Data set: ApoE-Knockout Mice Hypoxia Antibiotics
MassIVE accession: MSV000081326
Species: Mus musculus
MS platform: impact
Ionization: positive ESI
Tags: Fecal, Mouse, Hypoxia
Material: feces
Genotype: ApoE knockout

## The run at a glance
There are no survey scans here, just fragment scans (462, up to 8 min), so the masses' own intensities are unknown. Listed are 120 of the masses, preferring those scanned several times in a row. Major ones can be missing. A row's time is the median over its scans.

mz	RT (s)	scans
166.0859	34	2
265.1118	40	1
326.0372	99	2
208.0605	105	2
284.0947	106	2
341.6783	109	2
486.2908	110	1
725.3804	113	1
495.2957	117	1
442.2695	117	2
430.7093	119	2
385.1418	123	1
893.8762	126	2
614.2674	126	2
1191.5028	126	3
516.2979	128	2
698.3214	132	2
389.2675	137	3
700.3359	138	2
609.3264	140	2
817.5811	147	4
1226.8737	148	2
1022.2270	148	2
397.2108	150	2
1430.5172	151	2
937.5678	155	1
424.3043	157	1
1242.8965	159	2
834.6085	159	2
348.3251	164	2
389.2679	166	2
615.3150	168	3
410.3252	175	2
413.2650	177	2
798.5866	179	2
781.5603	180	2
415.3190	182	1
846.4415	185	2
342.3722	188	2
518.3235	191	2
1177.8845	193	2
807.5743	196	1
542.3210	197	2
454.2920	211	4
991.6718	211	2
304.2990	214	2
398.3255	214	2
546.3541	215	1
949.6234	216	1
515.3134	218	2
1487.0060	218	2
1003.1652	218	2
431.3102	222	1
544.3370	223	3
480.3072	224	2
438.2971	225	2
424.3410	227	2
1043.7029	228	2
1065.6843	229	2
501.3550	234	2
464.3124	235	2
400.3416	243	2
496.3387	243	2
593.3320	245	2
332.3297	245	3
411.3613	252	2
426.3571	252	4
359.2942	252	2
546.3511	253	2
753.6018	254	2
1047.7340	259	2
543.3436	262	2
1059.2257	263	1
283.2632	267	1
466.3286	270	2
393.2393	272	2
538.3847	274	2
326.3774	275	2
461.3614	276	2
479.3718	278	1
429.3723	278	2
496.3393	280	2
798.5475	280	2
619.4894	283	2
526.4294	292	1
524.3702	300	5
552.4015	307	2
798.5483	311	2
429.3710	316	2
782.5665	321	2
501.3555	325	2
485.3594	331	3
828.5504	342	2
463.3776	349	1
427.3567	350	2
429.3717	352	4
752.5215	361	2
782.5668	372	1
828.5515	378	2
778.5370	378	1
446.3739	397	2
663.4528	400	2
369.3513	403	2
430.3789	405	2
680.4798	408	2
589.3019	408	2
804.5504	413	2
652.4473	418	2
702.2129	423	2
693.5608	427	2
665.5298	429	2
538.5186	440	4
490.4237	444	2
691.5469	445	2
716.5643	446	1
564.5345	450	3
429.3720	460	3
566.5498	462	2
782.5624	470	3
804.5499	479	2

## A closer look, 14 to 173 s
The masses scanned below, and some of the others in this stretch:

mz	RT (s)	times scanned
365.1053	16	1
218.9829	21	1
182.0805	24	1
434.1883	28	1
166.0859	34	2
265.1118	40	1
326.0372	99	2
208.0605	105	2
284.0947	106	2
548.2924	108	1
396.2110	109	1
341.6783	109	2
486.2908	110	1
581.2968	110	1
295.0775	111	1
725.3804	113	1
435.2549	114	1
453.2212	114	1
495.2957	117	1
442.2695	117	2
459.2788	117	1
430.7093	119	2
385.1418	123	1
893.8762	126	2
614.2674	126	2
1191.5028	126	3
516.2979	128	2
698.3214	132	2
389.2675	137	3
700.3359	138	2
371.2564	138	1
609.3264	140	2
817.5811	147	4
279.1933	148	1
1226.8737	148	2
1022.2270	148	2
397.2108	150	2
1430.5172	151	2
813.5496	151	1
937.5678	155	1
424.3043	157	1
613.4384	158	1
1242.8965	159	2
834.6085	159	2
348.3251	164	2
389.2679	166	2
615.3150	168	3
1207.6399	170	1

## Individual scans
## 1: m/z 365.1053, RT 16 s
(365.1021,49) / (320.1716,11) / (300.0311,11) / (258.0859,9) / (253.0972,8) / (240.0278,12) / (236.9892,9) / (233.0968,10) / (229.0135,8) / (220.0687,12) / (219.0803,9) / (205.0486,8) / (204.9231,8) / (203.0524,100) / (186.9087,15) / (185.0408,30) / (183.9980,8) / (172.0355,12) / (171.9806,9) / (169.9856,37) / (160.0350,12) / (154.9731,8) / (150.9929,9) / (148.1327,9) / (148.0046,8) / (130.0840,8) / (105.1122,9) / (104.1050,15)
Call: Ion formula C12H22NaO11+; adduct and structure open. A better scan would help confirm this. Confidence 0.97.
Fragment ions:
- 172.0355 = C7H8O5+•
- 185.0408 = C6H10NaO5+
- 203.0524 = C6H12NaO6+
- 205.0486 = C11H9O4+
- 365.1021 = C12H22NaO11+ precursor

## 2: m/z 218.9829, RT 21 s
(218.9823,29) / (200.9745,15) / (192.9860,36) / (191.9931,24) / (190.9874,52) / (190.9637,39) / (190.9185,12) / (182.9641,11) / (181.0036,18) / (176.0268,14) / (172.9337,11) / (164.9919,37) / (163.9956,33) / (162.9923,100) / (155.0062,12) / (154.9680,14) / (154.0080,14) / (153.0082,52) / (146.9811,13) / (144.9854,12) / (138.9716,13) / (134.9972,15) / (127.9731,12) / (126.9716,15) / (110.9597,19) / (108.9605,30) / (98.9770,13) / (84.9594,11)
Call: Likely inorganic or metal-containing ion. A better scan would help confirm this. Confidence 0.78.

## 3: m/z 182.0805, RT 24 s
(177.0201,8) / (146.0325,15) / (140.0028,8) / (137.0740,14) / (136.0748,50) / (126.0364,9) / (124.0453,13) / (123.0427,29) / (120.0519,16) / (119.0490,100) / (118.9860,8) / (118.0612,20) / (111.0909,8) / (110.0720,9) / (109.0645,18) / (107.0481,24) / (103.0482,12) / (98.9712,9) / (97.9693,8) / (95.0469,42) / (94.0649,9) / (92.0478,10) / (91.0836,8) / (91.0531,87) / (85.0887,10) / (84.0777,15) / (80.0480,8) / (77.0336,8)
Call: [M+H]+ of C9H11NO3, probably Tyrosine, NC(Cc1ccc(O)cc1)C(=O)O. Confidence 0.85. Class: Carboxylic acids and derivatives.
Chance of each structure for C9H11NO3 [M+H]+:
- Tyrosine, NC(Cc1ccc(O)cc1)C(=O)O (0.85)
- none of these (0.15)
Fragment ions:
- 91.0531 = C7H7+ benzyl/tropylium
- 94.0649 = C6H8N+ (loss of C3H4O3)
- 107.0481 = C7H7O+ hydroxybenzyl
- 109.0645 = C7H9O+ (*Cc1ccc(O)cc1)
- 119.0490 = C8H7O+ (loss of CH5NO2)
- 123.0427 = C7H7O2+ (loss of C2H5NO)
- 136.0748 = C8H10NO+ tyrosine immonium

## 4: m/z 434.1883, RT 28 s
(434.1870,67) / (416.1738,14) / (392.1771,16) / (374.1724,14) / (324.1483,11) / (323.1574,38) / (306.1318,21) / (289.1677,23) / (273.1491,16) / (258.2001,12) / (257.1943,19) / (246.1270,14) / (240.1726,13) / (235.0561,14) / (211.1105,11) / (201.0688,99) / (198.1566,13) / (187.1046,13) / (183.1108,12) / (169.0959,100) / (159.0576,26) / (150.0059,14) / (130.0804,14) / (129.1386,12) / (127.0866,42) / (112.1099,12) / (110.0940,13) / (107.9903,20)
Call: Tentative composition C17H32N5O4S2+. Confidence 0.53.
Fragment ions:
- 127.0866 = C6H11N2O+
- 129.1386 = C7H17N2+
- 159.0576 = C6H11N2OS+
- 169.0959 = C8H13N2O2+
- 183.1108 = C7H13N5O+•
- 289.1677 = C12H25N4O2S+
- 324.1483 = C14H22N5O2S+
- 392.1771 = C15H30N5O3S2+ (loss of C2H2O)
- 434.1870 = C17H32N5O4S2+ precursor

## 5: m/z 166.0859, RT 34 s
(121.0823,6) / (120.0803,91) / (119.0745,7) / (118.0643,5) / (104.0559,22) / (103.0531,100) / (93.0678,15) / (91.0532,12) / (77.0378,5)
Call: Tentatively Phenylalanine, NC(Cc1ccccc1)C(=O)O (C9H11NO2, [M+H]+). Confidence 0.66.
Chance of each structure for C9H11NO2 [M+H]+:
- Phenylalanine, NC(Cc1ccccc1)C(=O)O (0.66)
- none of these (0.34)
Fragment ions:
- 77.0378 = C6H5+ (loss of C3H7NO2)
- 91.0532 = C7H7+ (loss of C2H5NO2)
- 103.0531 = C8H7+ (loss of CH5NO2)
- 118.0643 = C8H8N+ (loss of CH4O2)
- 120.0803 = C8H10N+ (loss of CH2O2)

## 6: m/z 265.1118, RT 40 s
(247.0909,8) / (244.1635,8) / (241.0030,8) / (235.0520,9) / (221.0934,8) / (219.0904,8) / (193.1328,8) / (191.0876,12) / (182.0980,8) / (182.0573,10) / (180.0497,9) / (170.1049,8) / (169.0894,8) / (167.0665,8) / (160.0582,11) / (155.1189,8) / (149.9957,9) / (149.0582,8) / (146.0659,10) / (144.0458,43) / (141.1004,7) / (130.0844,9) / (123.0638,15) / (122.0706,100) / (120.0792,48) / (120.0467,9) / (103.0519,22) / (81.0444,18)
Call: Tentative composition C12H17N4OS+. Confidence 0.89. Class: Diazines.
Fragment ions:
- 81.0444 = C4H5N2+
- 120.0467 = C4H10NOS+
- 120.0792 = C8H10N+
- 122.0706 = C6H8N3+
- 182.0980 = C10H16NS+ (loss of C2HN3O)
- 193.1328 = C11H17N2O+ (loss of CN2S)

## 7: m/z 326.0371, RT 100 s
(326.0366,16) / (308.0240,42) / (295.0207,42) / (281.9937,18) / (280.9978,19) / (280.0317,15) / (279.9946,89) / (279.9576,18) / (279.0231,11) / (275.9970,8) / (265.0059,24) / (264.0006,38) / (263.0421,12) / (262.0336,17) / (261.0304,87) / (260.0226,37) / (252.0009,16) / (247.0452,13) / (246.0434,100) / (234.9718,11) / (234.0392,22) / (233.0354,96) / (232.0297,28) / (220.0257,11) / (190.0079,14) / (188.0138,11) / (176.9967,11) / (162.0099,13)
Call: [M+H]+ of C11H11N5O3S2, probably Urothion, CSc1c(C(O)CO)sc2nc3nc(N)[nH]c(=O)c3nc12. Confidence 0.77.
Chance of each structure for C11H11N5O3S2 [M+H]+:
- Urothion, CSc1c(C(O)CO)sc2nc3nc(N)[nH]c(=O)c3nc12 (0.77)
- none of these (0.23)
Fragment ions:
- 233.0354 = C9H7N5OS+•
- 246.0434 = C10H8N5OS+ (loss of CH4O2S)
- 252.0009 = C10H8N2O2S2+•
- 260.0226 = C10H6N5O2S+
- 261.0304 = C10H7N5O2S+•
- 279.0231 = C10H9N5OS2+•
- 279.9946 = C9H6N5O2S2+ (loss of C2H6O)
- 280.0317 = C10H10N5OS2+ (loss of CH2O2)
- 326.0366 = C11H12N5O3S2+ precursor

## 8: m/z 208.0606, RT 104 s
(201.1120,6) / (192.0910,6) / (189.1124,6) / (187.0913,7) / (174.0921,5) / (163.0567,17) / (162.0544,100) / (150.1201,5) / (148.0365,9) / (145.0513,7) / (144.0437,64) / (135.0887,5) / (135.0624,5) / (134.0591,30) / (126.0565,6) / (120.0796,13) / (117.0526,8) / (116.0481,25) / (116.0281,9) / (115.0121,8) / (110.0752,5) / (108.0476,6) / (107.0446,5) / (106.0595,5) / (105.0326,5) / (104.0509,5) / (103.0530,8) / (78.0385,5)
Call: Ion formula C10H10NO4+; adduct and structure open. A better scan would help confirm this. Confidence 0.97.
Fragment ions:
- 103.0530 = C8H7+
- 105.0326 = C7H5O+
- 116.0481 = C8H6N+ (loss of C2H4O4)
- 120.0796 = C8H10N+ (loss of C2O4)
- 134.0591 = C8H8NO+ (loss of C2H2O3)
- 144.0437 = C9H6NO+ (loss of CH2O2 + H2O)
- 162.0544 = C9H8NO2+ (loss of CH2O2)

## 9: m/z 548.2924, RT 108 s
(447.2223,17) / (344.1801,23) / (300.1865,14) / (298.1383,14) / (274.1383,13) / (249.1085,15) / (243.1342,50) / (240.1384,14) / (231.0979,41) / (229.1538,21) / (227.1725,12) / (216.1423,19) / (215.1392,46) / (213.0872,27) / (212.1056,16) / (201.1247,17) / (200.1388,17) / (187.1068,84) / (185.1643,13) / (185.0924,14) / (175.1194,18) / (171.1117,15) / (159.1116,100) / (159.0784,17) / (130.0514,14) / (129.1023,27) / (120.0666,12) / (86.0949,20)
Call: C23H42N5O10+; most likely C23H41N5O10 as [M+H]+. No structure assigned. A better scan would help confirm this. Confidence 0.87.
Chance of each structure for C23H41N5O10 [M+H]+:
- CC(C)CC(NC(=O)C(NC(=O)C(N)CO)C(C)C)C(=O)NC(CCC(=O)O)C(=O)NC(C(=O)O)C(C)O (in silico) (0.11)
- none of these (0.89)
Fragment ions:
- 129.1023 = C6H13N2O+
- 130.0514 = C8H6N2+•
- 159.0784 = C9H9N3+•
- 159.1116 = C7H15N2O2+
- 171.1117 = C8H15N2O2+
- 185.1643 = C10H21N2O+
- 187.1068 = C8H15N2O3+
- 200.1388 = C9H18N3O2+
- 201.1247 = C12H15N3+•
- 212.1056 = C14H14NO+
- 229.1538 = C11H21N2O3+
- 274.1383 = C11H20N3O5+
- 298.1383 = C13H20N3O5+
- 300.1865 = C9H26N5O6+
- 344.1801 = C15H26N3O6+

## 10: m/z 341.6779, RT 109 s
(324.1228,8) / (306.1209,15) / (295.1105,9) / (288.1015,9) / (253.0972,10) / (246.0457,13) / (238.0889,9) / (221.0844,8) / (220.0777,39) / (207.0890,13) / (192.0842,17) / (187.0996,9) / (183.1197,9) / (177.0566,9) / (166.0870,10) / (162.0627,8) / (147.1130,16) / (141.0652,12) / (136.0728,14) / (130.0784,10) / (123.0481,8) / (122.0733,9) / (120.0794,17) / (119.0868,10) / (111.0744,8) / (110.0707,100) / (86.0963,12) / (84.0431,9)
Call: Fragments with one fitting formula: 141.0652 C6H9N2O2+, 110.0707 C5H8N3+, 86.0963 C5H12N+. Commonly read as 110.0707 (histidine immonium), though other structures fit. No confident formula. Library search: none.

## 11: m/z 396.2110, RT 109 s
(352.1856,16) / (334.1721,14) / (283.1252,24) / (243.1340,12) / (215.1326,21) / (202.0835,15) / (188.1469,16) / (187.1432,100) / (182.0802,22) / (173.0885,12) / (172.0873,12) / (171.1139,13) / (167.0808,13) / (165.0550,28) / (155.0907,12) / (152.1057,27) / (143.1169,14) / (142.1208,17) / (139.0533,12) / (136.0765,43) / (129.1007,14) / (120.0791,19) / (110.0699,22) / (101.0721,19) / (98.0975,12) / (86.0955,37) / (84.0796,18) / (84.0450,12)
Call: Tentative composition C19H30N3O6+. A better scan would help confirm this. Confidence 0.87.
Chance of each structure for C19H29N3O6 [M+H]+:
- Thr-Ile-Tyr, CCC(C)C(NC(=O)C(N)C(C)O)C(=O)NC(Cc1ccc(O)cc1)C(=O)O (0.08)
- Thr-Leu-Tyr, CC(C)CC(NC(=O)C(N)C(C)O)C(=O)NC(Cc1ccc(O)cc1)C(=O)O (0.05)
- Leu-Thr-Tyr, CC(C)CC(N)C(=O)NC(C(=O)NC(Cc1ccc(O)cc1)C(=O)O)C(C)O (0.04)
- none of these (0.83)
Fragment ions:
- 84.0450 = C4H6NO+
- 84.0796 = C5H10N+
- 86.0955 = C5H12N+
- 110.0699 = C5H8N3+
- 129.1007 = C6H13N2O+
- 139.0533 = C11H7+
- 143.1169 = C7H15N2O+
- 152.1057 = C9H14NO+
- 167.0808 = C8H11N2O2+
- 172.0873 = C12H12O+•
- 182.0802 = C9H12NO3+
- 187.1432 = C9H19N2O2+
- 352.1856 = C17H26N3O5+ (loss of C2H4O)

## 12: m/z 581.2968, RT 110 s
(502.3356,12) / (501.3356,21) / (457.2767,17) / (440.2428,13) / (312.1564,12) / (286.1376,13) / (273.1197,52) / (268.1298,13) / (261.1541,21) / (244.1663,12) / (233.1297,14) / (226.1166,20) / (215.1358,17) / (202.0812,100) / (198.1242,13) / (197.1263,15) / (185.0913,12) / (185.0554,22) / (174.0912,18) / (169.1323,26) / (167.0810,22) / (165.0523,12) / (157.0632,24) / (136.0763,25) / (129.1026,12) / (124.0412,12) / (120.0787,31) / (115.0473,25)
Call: Fragments with one fitting formula: 167.0810 C8H11N2O2+. No confident formula. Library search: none.

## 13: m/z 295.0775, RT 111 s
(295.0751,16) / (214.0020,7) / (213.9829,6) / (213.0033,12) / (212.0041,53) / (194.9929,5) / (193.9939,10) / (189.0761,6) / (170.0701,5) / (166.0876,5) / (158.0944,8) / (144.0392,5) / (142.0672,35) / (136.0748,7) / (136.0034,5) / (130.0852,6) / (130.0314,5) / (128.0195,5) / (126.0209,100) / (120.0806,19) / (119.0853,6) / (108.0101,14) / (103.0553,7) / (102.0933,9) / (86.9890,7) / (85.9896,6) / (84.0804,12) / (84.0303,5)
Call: C10H19N2O4S2+; most likely C10H18N2O4S2 as [M+H]+. No structure assigned. A better scan would help confirm this. Confidence 0.75.
Chance of each structure for C10H18N2O4S2 [M+H]+:
- CCC(C)C1=NC(C(=O)NCCS(=O)(=O)O)CS1 (0.34)
- none of these (0.66)
Fragment ions:
- 84.0804 = C5H10N+
- 86.9890 = C3H3OS+
- 108.0101 = C2H6NO2S+
- 119.0853 = C9H11+
- 120.0806 = C8H10N+
- 126.0209 = C2H8NO3S+
- 130.0314 = C5H8NOS+
- 130.0852 = C6H12NO2+
- 136.0748 = C8H10NO+
- 142.0672 = C7H12NS+
- 189.0761 = C9H17S2+
- 193.9939 = C5H8NO3S2+
- 194.9929 = C9H7OS2+
- 212.0041 = C5H10NO4S2+ (loss of C5H9N)
- 213.0033 = C9H9O2S2+
- 295.0751 = C10H19N2O4S2+ precursor

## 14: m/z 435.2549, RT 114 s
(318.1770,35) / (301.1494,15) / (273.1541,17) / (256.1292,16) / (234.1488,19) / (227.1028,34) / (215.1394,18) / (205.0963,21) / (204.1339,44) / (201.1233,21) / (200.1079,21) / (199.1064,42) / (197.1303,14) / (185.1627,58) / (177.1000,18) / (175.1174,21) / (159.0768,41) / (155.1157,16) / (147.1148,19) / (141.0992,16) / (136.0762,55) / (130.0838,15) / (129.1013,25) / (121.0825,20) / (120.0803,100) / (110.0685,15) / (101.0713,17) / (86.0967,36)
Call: Fragments with one fitting formula: 120.0803 C8H10N+. Commonly read as 120.0803 (phenylalanine immonium), though other structures fit. No confident formula. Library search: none.

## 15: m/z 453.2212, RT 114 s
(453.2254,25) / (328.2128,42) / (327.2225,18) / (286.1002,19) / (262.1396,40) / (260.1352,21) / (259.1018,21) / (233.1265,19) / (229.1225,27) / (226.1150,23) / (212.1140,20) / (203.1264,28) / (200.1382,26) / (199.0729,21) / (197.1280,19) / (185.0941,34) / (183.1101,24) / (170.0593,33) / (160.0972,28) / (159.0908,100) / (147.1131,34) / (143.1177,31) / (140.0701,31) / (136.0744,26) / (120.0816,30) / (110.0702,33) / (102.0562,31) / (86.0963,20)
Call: Fragments with one fitting formula: 159.0908 C10H11N2+, 143.1177 C7H15N2O+, 140.0701 C7H10NO2+, 110.0702 C5H8N3+, 86.0963 C5H12N+. Commonly read as 159.0908 (tryptophan immonium), 110.0702 (histidine immonium), 86.0963 (leucine or isoleucine immonium), though other structures fit. No confident formula. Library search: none.

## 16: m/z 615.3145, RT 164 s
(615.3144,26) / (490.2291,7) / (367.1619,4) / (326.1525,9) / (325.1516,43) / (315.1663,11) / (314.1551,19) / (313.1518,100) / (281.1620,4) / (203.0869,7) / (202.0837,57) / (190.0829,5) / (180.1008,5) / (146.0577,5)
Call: [M+Na]+ of C33H44N4O6, probably Urobilinogen, CCC1=C(C)C(Cc2[nH]c(Cc3[nH]c(CC4NC(=O)C(C)=C4CC)c(C)c3CCC(=O)O)c(CCC(=O)O)c2C)NC1=O. Confidence 0.71. Class: Tetrapyrroles and derivatives.
Chance of each structure for C33H44N4O6 [M+Na]+:
- Urobilinogen, CCC1=C(C)C(Cc2[nH]c(Cc3[nH]c(CC4NC(=O)C(C)=C4CC)c(C)c3CCC(=O)O)c(CCC(=O)O)c2C)NC1=O (0.71)
- CCC1=C(C)C(Cc2[nH]c(Cc3[nH]c(CC4NC(=O)C(CC)=C4C)c(C)c3CCC(=O)O)c(CCC(=O)O)c2C)NC1=O (0.08)
- none of these (0.21)
Fragment ions:
- 146.0577 = C7H9NNaO+
- 180.1008 = C10H14NO2+
- 190.0829 = C9H13NNaO2+
- 281.1620 = C16H22N2NaO+
- 315.1663 = C16H24N2NaO3+
- 325.1516 = C17H22N2NaO3+
- 615.3144 = C33H44N4NaO6+ precursor

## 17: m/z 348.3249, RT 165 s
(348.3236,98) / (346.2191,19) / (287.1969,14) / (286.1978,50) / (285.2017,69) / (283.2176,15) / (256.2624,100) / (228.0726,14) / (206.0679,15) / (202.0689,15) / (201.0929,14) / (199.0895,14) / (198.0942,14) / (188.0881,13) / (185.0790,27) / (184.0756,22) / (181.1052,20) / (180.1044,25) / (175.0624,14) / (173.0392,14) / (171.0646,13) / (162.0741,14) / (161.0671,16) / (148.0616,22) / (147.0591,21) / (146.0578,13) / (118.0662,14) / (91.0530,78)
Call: Tentative composition C23H42NO+. Much of the strong signal is not assigned to this ion.

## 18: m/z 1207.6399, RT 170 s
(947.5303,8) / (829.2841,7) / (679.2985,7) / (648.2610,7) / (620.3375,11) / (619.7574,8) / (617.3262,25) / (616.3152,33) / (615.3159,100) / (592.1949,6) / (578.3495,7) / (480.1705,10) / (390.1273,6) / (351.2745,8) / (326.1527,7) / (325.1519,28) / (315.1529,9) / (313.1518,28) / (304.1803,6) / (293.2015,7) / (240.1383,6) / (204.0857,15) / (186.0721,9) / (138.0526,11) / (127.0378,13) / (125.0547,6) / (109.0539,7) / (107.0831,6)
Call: Appears at about the same time as scan 16, and the two masses fit one molecule, C33H44N4O6, as [M+Na]+ there and [2M+Na]+ here. The ion is then C66H88N8NaO12+.

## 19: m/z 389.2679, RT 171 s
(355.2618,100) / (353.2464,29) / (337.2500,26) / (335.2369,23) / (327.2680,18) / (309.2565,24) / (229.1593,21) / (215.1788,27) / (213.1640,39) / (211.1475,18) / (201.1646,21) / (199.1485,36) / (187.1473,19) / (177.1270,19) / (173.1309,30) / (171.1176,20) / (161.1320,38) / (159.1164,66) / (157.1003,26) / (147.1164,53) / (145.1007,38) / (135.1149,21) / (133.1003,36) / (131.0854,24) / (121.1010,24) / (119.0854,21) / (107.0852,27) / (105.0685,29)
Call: Ion formula C24H37O4+; adduct and structure open. Confidence 1.00. Class: Steroids and steroid derivatives.
Fragment ions:
- 105.0685 = C8H9+
- 107.0852 = C8H11+
- 119.0854 = C9H11+
- 121.1010 = C9H13+
- 131.0854 = C10H11+
- 133.1003 = C10H13+
- 145.1007 = C11H13+
- 147.1164 = C11H15+
- 157.1003 = C12H13+
- 159.1164 = C12H15+
- 161.1320 = C12H17+
- 173.1309 = C13H17+
- 177.1270 = C12H17O+
- 187.1473 = C14H19+
- 211.1475 = C16H19+
- 215.1788 = C16H23+
- 309.2565 = C23H33+ (loss of CH4O4)
- 327.2680 = C23H35O+ (loss of CH2O3)
- 353.2464 = C24H33O2+ (loss of 2 H2O)

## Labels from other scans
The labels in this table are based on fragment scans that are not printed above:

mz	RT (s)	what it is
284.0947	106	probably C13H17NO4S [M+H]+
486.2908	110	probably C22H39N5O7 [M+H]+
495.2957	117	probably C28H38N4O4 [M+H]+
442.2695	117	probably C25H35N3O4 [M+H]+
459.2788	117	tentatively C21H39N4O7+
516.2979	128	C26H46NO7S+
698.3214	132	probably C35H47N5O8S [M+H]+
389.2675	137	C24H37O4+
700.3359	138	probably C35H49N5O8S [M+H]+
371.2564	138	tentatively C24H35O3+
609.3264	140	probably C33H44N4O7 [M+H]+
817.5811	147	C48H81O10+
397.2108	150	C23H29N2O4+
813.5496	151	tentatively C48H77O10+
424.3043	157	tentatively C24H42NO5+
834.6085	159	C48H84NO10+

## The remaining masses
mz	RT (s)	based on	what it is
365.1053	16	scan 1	probably C12H22NaO11+
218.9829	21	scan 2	probably an inorganic or metal-containing ion
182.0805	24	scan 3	likely Tyrosine, C9H11NO3 [M+H]+
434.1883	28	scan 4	tentatively C17H32N5O4S2+
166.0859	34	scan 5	tentatively Phenylalanine, C9H11NO2 [M+H]+
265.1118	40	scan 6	tentatively C12H17N4OS+
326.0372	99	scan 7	likely Urothion, C11H11N5O3S2 [M+H]+
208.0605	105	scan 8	probably C10H10NO4+
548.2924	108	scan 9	probably C23H41N5O10 [M+H]+
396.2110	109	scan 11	tentatively C19H30N3O6+
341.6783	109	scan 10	no label
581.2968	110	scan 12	no label
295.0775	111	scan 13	probably C10H18N2O4S2 [M+H]+
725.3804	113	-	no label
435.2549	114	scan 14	no label
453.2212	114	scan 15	no label
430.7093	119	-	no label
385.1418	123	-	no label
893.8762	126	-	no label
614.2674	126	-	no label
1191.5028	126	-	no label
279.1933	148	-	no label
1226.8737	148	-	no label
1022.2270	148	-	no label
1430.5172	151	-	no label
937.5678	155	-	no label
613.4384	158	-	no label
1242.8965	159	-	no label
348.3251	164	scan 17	tentatively C23H42NO+ (the spectrum may be mixed)
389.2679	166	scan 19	C24H37O4+
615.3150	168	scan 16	likely Urobilinogen, C33H44N4O6 [M+Na]+
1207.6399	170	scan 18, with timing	probably [2M+Na]+ of the molecule that gives 615.3150 (likely Urobilinogen)

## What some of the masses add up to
- At 168 s, 2 masses probably come from one molecule, likely Urobilinogen (C33H44N4O6): 615.3150 [M+Na]+ and 1207.6399 [2M+Na]+.